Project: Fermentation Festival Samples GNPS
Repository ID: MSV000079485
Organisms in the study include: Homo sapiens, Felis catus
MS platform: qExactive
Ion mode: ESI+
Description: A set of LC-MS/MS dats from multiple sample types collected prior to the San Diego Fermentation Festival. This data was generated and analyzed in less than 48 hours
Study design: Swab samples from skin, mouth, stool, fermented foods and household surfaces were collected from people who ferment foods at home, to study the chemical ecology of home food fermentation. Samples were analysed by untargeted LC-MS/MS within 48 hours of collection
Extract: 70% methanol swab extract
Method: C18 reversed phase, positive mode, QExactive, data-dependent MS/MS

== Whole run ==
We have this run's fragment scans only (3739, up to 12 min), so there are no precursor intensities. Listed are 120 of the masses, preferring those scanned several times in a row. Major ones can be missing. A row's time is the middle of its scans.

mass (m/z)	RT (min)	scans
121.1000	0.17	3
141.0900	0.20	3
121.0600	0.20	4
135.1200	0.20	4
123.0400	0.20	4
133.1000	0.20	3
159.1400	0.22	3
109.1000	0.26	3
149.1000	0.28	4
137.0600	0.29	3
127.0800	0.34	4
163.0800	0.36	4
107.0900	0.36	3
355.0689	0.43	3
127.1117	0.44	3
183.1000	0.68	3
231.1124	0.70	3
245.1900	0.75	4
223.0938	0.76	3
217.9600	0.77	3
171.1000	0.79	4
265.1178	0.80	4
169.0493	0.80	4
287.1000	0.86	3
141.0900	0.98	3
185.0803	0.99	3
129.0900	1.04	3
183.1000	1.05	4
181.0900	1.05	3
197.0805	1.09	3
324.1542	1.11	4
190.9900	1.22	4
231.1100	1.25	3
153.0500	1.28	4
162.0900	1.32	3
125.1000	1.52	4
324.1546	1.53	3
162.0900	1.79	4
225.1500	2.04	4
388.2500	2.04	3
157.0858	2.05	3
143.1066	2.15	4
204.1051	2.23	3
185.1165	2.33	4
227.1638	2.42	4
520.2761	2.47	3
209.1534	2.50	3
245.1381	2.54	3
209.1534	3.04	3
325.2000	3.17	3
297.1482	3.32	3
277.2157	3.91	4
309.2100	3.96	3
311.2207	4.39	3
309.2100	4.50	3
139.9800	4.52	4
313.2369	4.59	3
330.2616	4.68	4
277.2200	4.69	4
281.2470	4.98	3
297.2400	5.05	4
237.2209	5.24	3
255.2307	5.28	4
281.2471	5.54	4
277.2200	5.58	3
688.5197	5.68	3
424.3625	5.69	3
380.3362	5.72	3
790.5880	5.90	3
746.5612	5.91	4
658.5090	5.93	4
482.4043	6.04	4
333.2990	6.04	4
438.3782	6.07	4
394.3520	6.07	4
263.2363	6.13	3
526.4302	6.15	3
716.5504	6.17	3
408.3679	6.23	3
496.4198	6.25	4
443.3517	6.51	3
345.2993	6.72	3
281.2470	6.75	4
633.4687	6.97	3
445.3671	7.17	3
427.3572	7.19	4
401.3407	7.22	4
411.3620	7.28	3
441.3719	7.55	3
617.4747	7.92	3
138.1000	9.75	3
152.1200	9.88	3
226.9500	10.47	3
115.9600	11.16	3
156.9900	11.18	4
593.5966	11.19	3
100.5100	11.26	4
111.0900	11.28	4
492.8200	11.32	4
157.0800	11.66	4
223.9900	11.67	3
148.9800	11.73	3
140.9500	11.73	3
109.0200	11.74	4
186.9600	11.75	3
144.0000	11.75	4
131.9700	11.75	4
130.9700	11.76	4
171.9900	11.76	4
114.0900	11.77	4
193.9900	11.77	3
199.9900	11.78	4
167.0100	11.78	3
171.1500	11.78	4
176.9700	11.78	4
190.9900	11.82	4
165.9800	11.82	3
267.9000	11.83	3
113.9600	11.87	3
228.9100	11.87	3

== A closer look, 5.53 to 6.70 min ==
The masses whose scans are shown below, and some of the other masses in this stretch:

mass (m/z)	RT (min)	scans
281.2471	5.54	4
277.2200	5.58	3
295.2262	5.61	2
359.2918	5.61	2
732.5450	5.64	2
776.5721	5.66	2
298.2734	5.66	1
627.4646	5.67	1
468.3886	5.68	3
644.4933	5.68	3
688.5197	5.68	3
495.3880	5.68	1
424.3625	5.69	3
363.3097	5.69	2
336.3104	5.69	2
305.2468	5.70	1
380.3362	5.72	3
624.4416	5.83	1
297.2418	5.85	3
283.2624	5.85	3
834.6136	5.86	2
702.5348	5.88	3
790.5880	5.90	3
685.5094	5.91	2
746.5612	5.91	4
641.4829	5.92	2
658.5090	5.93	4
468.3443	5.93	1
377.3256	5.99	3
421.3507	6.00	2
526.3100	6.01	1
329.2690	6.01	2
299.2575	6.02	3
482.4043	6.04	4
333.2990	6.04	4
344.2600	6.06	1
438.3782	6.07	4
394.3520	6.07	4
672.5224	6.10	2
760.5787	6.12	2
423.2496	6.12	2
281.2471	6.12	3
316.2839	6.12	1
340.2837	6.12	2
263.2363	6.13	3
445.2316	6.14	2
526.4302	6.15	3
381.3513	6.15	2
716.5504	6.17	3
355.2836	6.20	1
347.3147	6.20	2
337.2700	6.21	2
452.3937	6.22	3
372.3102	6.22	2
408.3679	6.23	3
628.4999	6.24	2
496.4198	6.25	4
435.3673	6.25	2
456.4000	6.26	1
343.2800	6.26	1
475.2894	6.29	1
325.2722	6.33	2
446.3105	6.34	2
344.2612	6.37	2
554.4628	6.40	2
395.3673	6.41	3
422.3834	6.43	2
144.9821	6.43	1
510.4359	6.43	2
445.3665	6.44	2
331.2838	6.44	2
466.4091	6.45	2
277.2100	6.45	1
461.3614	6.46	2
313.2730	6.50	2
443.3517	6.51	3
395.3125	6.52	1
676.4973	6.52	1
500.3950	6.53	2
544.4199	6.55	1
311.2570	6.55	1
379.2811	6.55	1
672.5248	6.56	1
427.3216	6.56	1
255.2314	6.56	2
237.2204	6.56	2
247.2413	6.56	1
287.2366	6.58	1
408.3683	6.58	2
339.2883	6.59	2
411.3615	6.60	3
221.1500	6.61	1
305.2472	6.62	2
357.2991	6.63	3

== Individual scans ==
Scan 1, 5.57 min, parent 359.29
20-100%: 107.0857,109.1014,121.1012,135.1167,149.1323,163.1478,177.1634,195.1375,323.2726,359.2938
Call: Fragments with one fitting formula: 163.1478 C12H19+, 149.1323 C11H17+, 135.1167 C10H15+, 121.1012 C9H13+, 109.1014 C8H13+, 107.0857 C8H11+.

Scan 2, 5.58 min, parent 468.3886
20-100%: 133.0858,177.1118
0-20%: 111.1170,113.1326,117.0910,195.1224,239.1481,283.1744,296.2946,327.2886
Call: Fragments with one fitting formula: 133.0858 C6H13O3+, 111.1170 C8H15+.

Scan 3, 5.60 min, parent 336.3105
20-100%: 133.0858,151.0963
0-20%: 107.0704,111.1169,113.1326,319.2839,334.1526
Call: Fragments with one fitting formula: 133.0858 C6H13O3+, 107.0704 C4H11O3+.

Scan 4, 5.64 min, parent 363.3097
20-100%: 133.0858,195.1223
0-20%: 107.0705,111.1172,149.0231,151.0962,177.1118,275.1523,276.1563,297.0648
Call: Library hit: 3,6,9,12-Tetraoxatetracosan-1-ol; C20H42O5; [M+H]+; CCCCCCCCCCCCOCCOCCOCCOCCO. The spectrum does not place double bonds or branches.
Peak formulas, by exact mass:
195.1223 C8H19O5+
151.0962 C6H15O4+

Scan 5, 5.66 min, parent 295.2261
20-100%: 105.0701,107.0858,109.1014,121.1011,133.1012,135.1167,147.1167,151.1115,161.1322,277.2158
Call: Tentative: FA 18:3;O (C18H30O3, [M+H]+). Class: fatty acid.
Peak formulas, by exact mass:
277.2158 C18H29O2+ (loss of H2O)
161.1322 C12H17+
151.1115 C10H15O+
147.1167 C11H15+
135.1167 C10H15+
133.1012 C10H13+
121.1011 C9H13+
109.1014 C8H13+
107.0858 C8H11+
105.0701 C8H9+

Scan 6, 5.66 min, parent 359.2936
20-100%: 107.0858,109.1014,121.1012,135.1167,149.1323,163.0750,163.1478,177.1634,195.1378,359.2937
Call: Putatively Lithocholic acid (C24H40O3, [M+H-H2O]+): CC(CCC(=O)O)C1CCC2C3CCC4CC(O)CCC4(C)C3CCC12C.
Peak formulas, by exact mass:
359.2937 C24H39O2+ precursor
195.1378 C12H19O2+
177.1634 C13H21+
163.1478 C12H19+
163.0750 C10H11O2+
149.1323 C11H17+
135.1167 C10H15+
121.1012 C9H13+
109.1014 C8H13+
107.0858 C8H11+

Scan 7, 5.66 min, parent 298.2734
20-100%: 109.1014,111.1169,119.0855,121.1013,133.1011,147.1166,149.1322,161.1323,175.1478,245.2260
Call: Fragments with one fitting formula: 111.1169 C8H15+, 109.1014 C8H13+.

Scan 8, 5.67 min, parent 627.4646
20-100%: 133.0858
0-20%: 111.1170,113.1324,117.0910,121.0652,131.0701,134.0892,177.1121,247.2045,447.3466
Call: Fragments with one fitting formula: 133.0858 C6H13O3+, 131.0701 C6H11O3+, 117.0910 C6H13O2+, 111.1170 C8H15+.

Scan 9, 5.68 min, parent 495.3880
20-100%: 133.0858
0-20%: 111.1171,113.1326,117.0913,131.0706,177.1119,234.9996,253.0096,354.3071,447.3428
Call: Fragments with one fitting formula: 133.0858 C6H13O3+, 117.0913 C6H13O2+, 111.1171 C8H15+.

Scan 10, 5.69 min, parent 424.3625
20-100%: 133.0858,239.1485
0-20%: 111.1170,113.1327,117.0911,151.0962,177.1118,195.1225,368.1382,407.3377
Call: Fragments with one fitting formula: 133.0858 C6H13O3+, 111.1170 C8H15+.

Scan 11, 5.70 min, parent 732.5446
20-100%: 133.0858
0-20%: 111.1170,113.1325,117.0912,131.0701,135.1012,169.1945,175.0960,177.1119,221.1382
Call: Fragments with one fitting formula: 133.0858 C6H13O3+, 131.0701 C6H11O3+, 117.0912 C6H13O2+, 111.1170 C8H15+.

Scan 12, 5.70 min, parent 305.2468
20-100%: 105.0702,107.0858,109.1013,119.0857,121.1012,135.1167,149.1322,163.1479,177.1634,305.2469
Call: Tentative: FA 20:4 (C20H32O2, [M+H]+). Compound class: fatty acid.
Peak formulas, by exact mass:
305.2469 C20H33O2+ precursor
177.1634 C13H21+
163.1479 C12H19+
149.1322 C11H17+
135.1167 C10H15+
121.1012 C9H13+
119.0857 C9H11+
109.1013 C8H13+
107.0858 C8H11+
105.0702 C8H9+

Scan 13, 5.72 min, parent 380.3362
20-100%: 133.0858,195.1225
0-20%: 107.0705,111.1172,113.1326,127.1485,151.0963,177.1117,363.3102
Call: Elutes with scan 4, and the two masses fit one molecule, C20H42O5, as [M+H]+ there and [M+NH4]+ here. Without that clue: Fragments with one fitting formula: 133.0858 C6H13O3+, 111.1172 C8H15+, 107.0705 C4H11O3+.

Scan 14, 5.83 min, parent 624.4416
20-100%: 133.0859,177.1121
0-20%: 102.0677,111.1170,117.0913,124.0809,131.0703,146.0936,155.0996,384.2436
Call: Fragments with one fitting formula: 133.0859 C6H13O3+, 131.0703 C6H11O3+, 117.0913 C6H13O2+.

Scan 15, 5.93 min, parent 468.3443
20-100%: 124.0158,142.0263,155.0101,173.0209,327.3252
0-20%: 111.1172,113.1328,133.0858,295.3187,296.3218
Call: Fragments with one fitting formula: 133.0858 C6H13O3+, 113.1328 C8H17+, 111.1172 C8H15+.

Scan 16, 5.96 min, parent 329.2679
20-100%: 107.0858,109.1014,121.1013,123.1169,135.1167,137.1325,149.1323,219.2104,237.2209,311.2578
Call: C19H36O4, [M+H]+: MG 16:1 or an isomer (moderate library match).
Peak formulas, by exact mass:
311.2578 C19H35O3+ (loss of H2O)
237.2209 C16H29O+ (loss of C3H8O3)
219.2104 C16H27+
149.1323 C11H17+
137.1325 C10H17+
135.1167 C10H15+
123.1169 C9H15+
121.1013 C9H13+
109.1014 C8H13+
107.0858 C8H11+

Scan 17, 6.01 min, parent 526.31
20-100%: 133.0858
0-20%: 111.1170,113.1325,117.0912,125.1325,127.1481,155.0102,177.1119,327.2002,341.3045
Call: Fragments with one fitting formula: 133.0858 C6H13O3+, 117.0912 C6H13O2+.

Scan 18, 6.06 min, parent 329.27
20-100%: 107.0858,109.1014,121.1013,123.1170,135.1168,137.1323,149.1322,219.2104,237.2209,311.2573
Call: C19H36O4, [M+H]+: MG 16:1 or an isomer (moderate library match). Class: monoacylglycerol.
Peak formulas, by exact mass:
311.2573 C19H35O3+ (loss of H2O)
237.2209 C16H29O+ (loss of C3H8O3)
219.2104 C16H27+
149.1322 C11H17+
137.1323 C10H17+
135.1168 C10H15+
123.1170 C9H15+
121.1013 C9H13+
109.1014 C8H13+
107.0858 C8H11+

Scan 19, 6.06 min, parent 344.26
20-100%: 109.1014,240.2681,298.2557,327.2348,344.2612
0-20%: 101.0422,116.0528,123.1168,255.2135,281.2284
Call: Fragments with one fitting formula: 123.1168 C9H15+, 109.1014 C8H13+.

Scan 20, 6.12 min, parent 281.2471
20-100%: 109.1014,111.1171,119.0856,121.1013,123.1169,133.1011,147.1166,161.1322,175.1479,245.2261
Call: [M+H]+ of C18H32O2. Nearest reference: FA 18:2; the fit is partial.
Peak formulas, by exact mass:
245.2261 C18H29+ (loss of 2 H2O)
147.1166 C11H15+
133.1011 C10H13+
123.1169 C9H15+
121.1013 C9H13+
119.0856 C9H11+
111.1171 C8H15+
109.1014 C8H13+

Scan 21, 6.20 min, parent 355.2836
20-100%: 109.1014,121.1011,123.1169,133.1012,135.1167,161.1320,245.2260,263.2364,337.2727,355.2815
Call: C21H38O4, [M+H]+: MG 18:2 or an isomer (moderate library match). (monoacylglycerol).
Peak formulas, by exact mass:
355.2815 C21H39O4+ precursor
337.2727 C21H37O3+ (loss of H2O)
263.2364 C18H31O+ (loss of C3H8O3)
245.2260 C18H29+
161.1320 C12H17+
135.1167 C10H15+
133.1012 C10H13+
123.1169 C9H15+
121.1011 C9H13+
109.1014 C8H13+

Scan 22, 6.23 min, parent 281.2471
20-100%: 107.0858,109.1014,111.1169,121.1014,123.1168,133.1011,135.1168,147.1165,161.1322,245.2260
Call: Level 3: C18H32O2 | [M+H]+ | FA 18:2 or isomer.
Peak formulas, by exact mass:
245.2260 C18H29+ (loss of 2 H2O)
147.1165 C11H15+
135.1168 C10H15+
133.1011 C10H13+
123.1168 C9H15+
121.1014 C9H13+
111.1169 C8H15+
109.1014 C8H13+
107.0858 C8H11+

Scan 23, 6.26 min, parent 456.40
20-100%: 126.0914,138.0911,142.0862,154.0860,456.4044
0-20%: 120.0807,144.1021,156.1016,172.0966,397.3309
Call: Fragments with one fitting formula: 172.0966 C8H14NO3+, 156.1016 C8H14NO2+, 154.0860 C8H12NO2+, 144.1021 C7H14NO2+, 142.0862 C7H12NO2+, 138.0911 C8H12NO+, 126.0914 C7H12NO+, 120.0807 C8H10N+.

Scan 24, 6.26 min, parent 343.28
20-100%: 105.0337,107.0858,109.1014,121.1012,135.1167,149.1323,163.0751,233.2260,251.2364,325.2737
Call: Fragments with one fitting formula: 135.1167 C10H15+, 121.1012 C9H13+, 109.1014 C8H13+, 107.0858 C8H11+.

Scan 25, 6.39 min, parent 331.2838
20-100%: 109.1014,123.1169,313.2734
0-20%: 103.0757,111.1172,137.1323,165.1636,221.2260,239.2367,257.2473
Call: [M+H]+ of C19H38O4. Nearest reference: MG 16:0; the fit is partial. Branching and the place of the chain on the backbone are not determined.
Peak formulas, by exact mass:
313.2734 C19H37O3+ (loss of H2O)
257.2473 C16H33O2+ (loss of C3H6O2)
239.2367 C16H31O+ (loss of C3H8O3)
221.2260 C16H29+
165.1636 C12H21+
137.1323 C10H17+
123.1169 C9H15+
111.1172 C8H15+
109.1014 C8H13+

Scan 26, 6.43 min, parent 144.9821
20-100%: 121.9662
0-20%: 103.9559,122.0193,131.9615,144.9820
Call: Reads as inorganic or metal-containing ion.

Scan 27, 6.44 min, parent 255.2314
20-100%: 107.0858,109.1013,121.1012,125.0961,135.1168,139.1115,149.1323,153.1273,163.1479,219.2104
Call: [M+H]+ of C16H30O2. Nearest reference: FA 16:1; the fit is partial. Class: fatty acid.
Peak formulas, by exact mass:
153.1273 C10H17O+
139.1115 C9H15O+
135.1168 C10H15+
125.0961 C8H13O+
121.1012 C9H13+
109.1013 C8H13+
107.0858 C8H11+

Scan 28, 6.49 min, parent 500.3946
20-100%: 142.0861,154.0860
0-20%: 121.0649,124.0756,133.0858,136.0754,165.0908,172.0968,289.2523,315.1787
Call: Fragments with one fitting formula: 172.0968 C8H14NO3+, 154.0860 C8H12NO2+, 142.0861 C7H12NO2+, 133.0858 C6H13O3+, 124.0756 C7H10NO+, 121.0649 C8H9O+.

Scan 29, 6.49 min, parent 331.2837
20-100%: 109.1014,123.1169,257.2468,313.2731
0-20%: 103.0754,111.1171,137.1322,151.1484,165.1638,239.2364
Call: Level 3: C19H38O4 | [M+H]+ | MG 16:0 or isomer. Branching and the place of the chain on the backbone are not determined.
Peak formulas, by exact mass:
313.2731 C19H37O3+ (loss of H2O)
257.2468 C16H33O2+ (loss of C3H6O2)
239.2364 C16H31O+ (loss of C3H8O3)
165.1638 C12H21+
151.1484 C11H19+
137.1322 C10H17+
123.1169 C9H15+
111.1171 C8H15+
109.1014 C8H13+

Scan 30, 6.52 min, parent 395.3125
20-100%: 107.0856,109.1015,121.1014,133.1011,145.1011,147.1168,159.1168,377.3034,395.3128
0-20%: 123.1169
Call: Fragments with one fitting formula: 159.1168 C12H15+, 147.1168 C11H15+, 145.1011 C11H13+, 133.1011 C10H13+, 123.1169 C9H15+, 121.1014 C9H13+, 109.1015 C8H13+, 107.0856 C8H11+.

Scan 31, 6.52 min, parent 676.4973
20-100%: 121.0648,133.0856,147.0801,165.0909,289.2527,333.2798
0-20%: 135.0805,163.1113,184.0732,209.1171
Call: Fragments with one fitting formula: 135.0805 C9H11O+, 133.0856 C6H13O3+, 121.0648 C8H9O+.

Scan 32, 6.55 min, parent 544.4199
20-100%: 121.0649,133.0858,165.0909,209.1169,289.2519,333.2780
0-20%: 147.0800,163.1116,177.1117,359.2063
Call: Fragments with one fitting formula: 163.1116 C11H15O+, 133.0858 C6H13O3+, 121.0649 C8H9O+.

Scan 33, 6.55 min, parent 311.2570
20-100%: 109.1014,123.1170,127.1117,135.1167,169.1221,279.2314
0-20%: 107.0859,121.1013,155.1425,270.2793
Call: Fragments with one fitting formula: 169.1221 C10H17O2+, 135.1167 C10H15+, 127.1117 C8H15O+, 123.1170 C9H15+, 121.1013 C9H13+, 109.1014 C8H13+, 107.0859 C8H11+.

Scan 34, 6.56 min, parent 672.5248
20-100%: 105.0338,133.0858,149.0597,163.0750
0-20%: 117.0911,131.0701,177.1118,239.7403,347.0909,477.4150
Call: Fragments with one fitting formula: 133.0858 C6H13O3+, 131.0701 C6H11O3+, 117.0911 C6H13O2+.

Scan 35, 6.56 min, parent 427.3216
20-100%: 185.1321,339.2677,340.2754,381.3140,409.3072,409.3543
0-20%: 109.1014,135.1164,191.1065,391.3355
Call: Fragments with one fitting formula: 135.1164 C10H15+, 109.1014 C8H13+.

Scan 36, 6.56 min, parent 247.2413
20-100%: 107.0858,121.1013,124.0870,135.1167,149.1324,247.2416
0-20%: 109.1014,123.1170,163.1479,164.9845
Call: Fragments with one fitting formula: 163.1479 C12H19+, 149.1324 C11H17+, 135.1167 C10H15+, 123.1170 C9H15+, 121.1013 C9H13+, 109.1014 C8H13+, 107.0858 C8H11+.

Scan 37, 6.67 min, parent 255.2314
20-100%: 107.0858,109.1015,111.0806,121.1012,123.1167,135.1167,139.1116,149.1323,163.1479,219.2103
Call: C16H30O2, [M+H]+: FA 16:1 or an isomer (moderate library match). Double-bond position and branching are not determined. (fatty acid).
Peak formulas, by exact mass:
139.1116 C9H15O+
135.1167 C10H15+
123.1167 C9H15+
121.1012 C9H13+
111.0806 C7H11O+
109.1015 C8H13+
107.0858 C8H11+

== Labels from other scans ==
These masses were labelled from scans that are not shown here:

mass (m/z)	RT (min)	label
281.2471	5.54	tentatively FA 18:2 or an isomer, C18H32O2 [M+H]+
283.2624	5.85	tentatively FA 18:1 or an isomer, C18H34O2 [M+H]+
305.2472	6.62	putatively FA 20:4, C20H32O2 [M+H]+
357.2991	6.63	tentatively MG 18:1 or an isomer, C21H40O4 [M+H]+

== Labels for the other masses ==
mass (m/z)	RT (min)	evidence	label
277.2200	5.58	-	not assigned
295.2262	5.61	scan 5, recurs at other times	tentatively FA 18:3;O or an isomer, C18H30O3 [M+H]+ (perhaps background, or a peak's tail)
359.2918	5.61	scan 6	putatively Lithocholic acid, C24H40O3 [M+H-H2O]+
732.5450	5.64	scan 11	not assigned
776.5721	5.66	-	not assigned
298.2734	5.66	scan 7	not assigned
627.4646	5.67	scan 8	not assigned
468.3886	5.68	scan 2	not assigned
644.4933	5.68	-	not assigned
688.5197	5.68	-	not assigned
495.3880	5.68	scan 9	not assigned
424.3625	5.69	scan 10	not assigned
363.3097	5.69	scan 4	putatively 3,6,9,12-Tetraoxatetracosan-1-ol or an isomer, C20H42O5 [M+H]+, usually a lab contaminant
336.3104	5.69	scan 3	not assigned
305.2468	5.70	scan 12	tentatively FA 20:4 or an isomer, C20H32O2 [M+H]+
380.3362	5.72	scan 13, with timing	probably [M+NH4]+ of the molecule that gives 363.3097 (putatively 3,6,9,12-Tetraoxatetracosan-1-ol or an isomer), usually a lab contaminant
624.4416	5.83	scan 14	not assigned
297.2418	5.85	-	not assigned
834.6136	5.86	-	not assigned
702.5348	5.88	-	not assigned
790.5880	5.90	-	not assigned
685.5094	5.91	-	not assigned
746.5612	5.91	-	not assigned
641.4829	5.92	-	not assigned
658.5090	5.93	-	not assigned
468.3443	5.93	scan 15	not assigned
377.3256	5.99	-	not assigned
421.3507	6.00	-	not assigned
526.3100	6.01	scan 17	not assigned
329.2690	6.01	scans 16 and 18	tentatively MG 16:1 or an isomer, C19H36O4 [M+H]+
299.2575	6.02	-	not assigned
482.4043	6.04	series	probably an ethoxylated polymer, in a series 44.026 Da apart in neutral mass
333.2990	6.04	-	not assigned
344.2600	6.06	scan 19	not assigned
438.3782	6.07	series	probably an ethoxylated polymer, in a series 44.026 Da apart in neutral mass
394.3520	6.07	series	probably an ethoxylated polymer, in a series 44.026 Da apart in neutral mass
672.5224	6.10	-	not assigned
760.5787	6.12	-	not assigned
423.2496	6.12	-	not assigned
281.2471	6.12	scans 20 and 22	tentatively FA 18:2 or an isomer, C18H32O2 [M+H]+
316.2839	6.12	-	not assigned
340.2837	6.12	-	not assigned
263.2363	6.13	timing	probably [M+H-H2O]+ of the molecule that gives 281.2471 (tentatively FA 18:2 or an isomer)
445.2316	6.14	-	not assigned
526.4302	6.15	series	probably an ethoxylated polymer, in a series 44.026 Da apart in neutral mass
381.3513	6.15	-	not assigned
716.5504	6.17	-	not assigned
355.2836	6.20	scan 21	tentatively MG 18:2 or an isomer, C21H38O4 [M+H]+
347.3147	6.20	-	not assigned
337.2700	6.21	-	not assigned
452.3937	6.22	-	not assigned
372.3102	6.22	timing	probably [M+NH4]+ of the molecule that gives 355.2836 (tentatively MG 18:2 or an isomer)
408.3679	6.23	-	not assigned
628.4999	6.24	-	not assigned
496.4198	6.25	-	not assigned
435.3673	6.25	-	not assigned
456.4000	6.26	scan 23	not assigned
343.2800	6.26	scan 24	not assigned
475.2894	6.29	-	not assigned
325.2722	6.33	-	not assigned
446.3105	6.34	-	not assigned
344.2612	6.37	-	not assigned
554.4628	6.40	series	probably an ethoxylated polymer, in a series 44.026 Da apart in neutral mass
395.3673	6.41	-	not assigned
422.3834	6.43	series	probably an ethoxylated polymer, in a series 44.026 Da apart in neutral mass
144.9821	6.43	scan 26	probably an inorganic or metal-containing ion
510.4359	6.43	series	probably an ethoxylated polymer, in a series 44.026 Da apart in neutral mass
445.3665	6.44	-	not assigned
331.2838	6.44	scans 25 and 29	tentatively MG 16:0 or an isomer, C19H38O4 [M+H]+
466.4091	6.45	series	probably an ethoxylated polymer, in a series 44.026 Da apart in neutral mass
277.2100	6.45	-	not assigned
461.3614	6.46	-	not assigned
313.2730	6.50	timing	probably [M+H-H2O]+ of the molecule that gives 331.2838 (tentatively MG 16:0 or an isomer)
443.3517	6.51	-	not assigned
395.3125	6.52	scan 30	not assigned
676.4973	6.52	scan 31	not assigned
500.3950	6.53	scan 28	not assigned
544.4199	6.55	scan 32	not assigned
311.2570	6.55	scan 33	not assigned
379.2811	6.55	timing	probably [M+Na]+ of the molecule that gives 357.2991 (tentatively MG 18:1 or an isomer)
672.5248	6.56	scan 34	not assigned
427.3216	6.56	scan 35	not assigned
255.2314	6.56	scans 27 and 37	tentatively FA 16:1 or an isomer, C16H30O2 [M+H]+
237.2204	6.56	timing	probably [M+H-H2O]+ of the molecule that gives 255.2314 (tentatively FA 16:1 or an isomer)
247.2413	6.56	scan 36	not assigned
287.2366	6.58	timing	probably [M+H-H2O]+ of the molecule that gives 305.2472 (putatively FA 20:4)
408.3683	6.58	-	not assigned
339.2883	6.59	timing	probably [M+H-H2O]+ of the molecule that gives 357.2991 (tentatively MG 18:1 or an isomer)
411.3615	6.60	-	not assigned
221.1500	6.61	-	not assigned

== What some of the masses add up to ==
- At 5.69 min, 2 masses probably come from one molecule, putatively 3,6,9,12-Tetraoxatetracosan-1-ol or an isomer (C20H42O5), usually a lab contaminant: 363.3097 [M+H]+ and 380.3362 [M+NH4]+.
- At 6.12 min, 2 masses probably come from one molecule, tentatively FA 18:2 or an isomer (C18H32O2): 281.2471 [M+H]+ and 263.2363 [M+H-H2O]+.
- At 6.20 min, 2 masses probably come from one molecule, tentatively MG 18:2 or an isomer (C21H38O4): 355.2836 [M+H]+ and 372.3102 [M+NH4]+.
- At 6.44 min, 2 masses probably come from one molecule, tentatively MG 16:0 or an isomer (C19H38O4): 331.2838 [M+H]+ and 313.2730 [M+H-H2O]+.
- At 6.56 min, 2 masses probably come from one molecule, tentatively FA 16:1 or an isomer (C16H30O2): 255.2314 [M+H]+ and 237.2204 [M+H-H2O]+.
- At 6.62 min, 2 masses probably come from one molecule, putatively FA 20:4 (C20H32O2): 305.2472 [M+H]+ and 287.2366 [M+H-H2O]+.
- At 6.63 min, 3 masses probably come from one molecule, tentatively MG 18:1 or an isomer (C21H40O4): 357.2991 [M+H]+, 379.2811 [M+Na]+ and 339.2883 [M+H-H2O]+.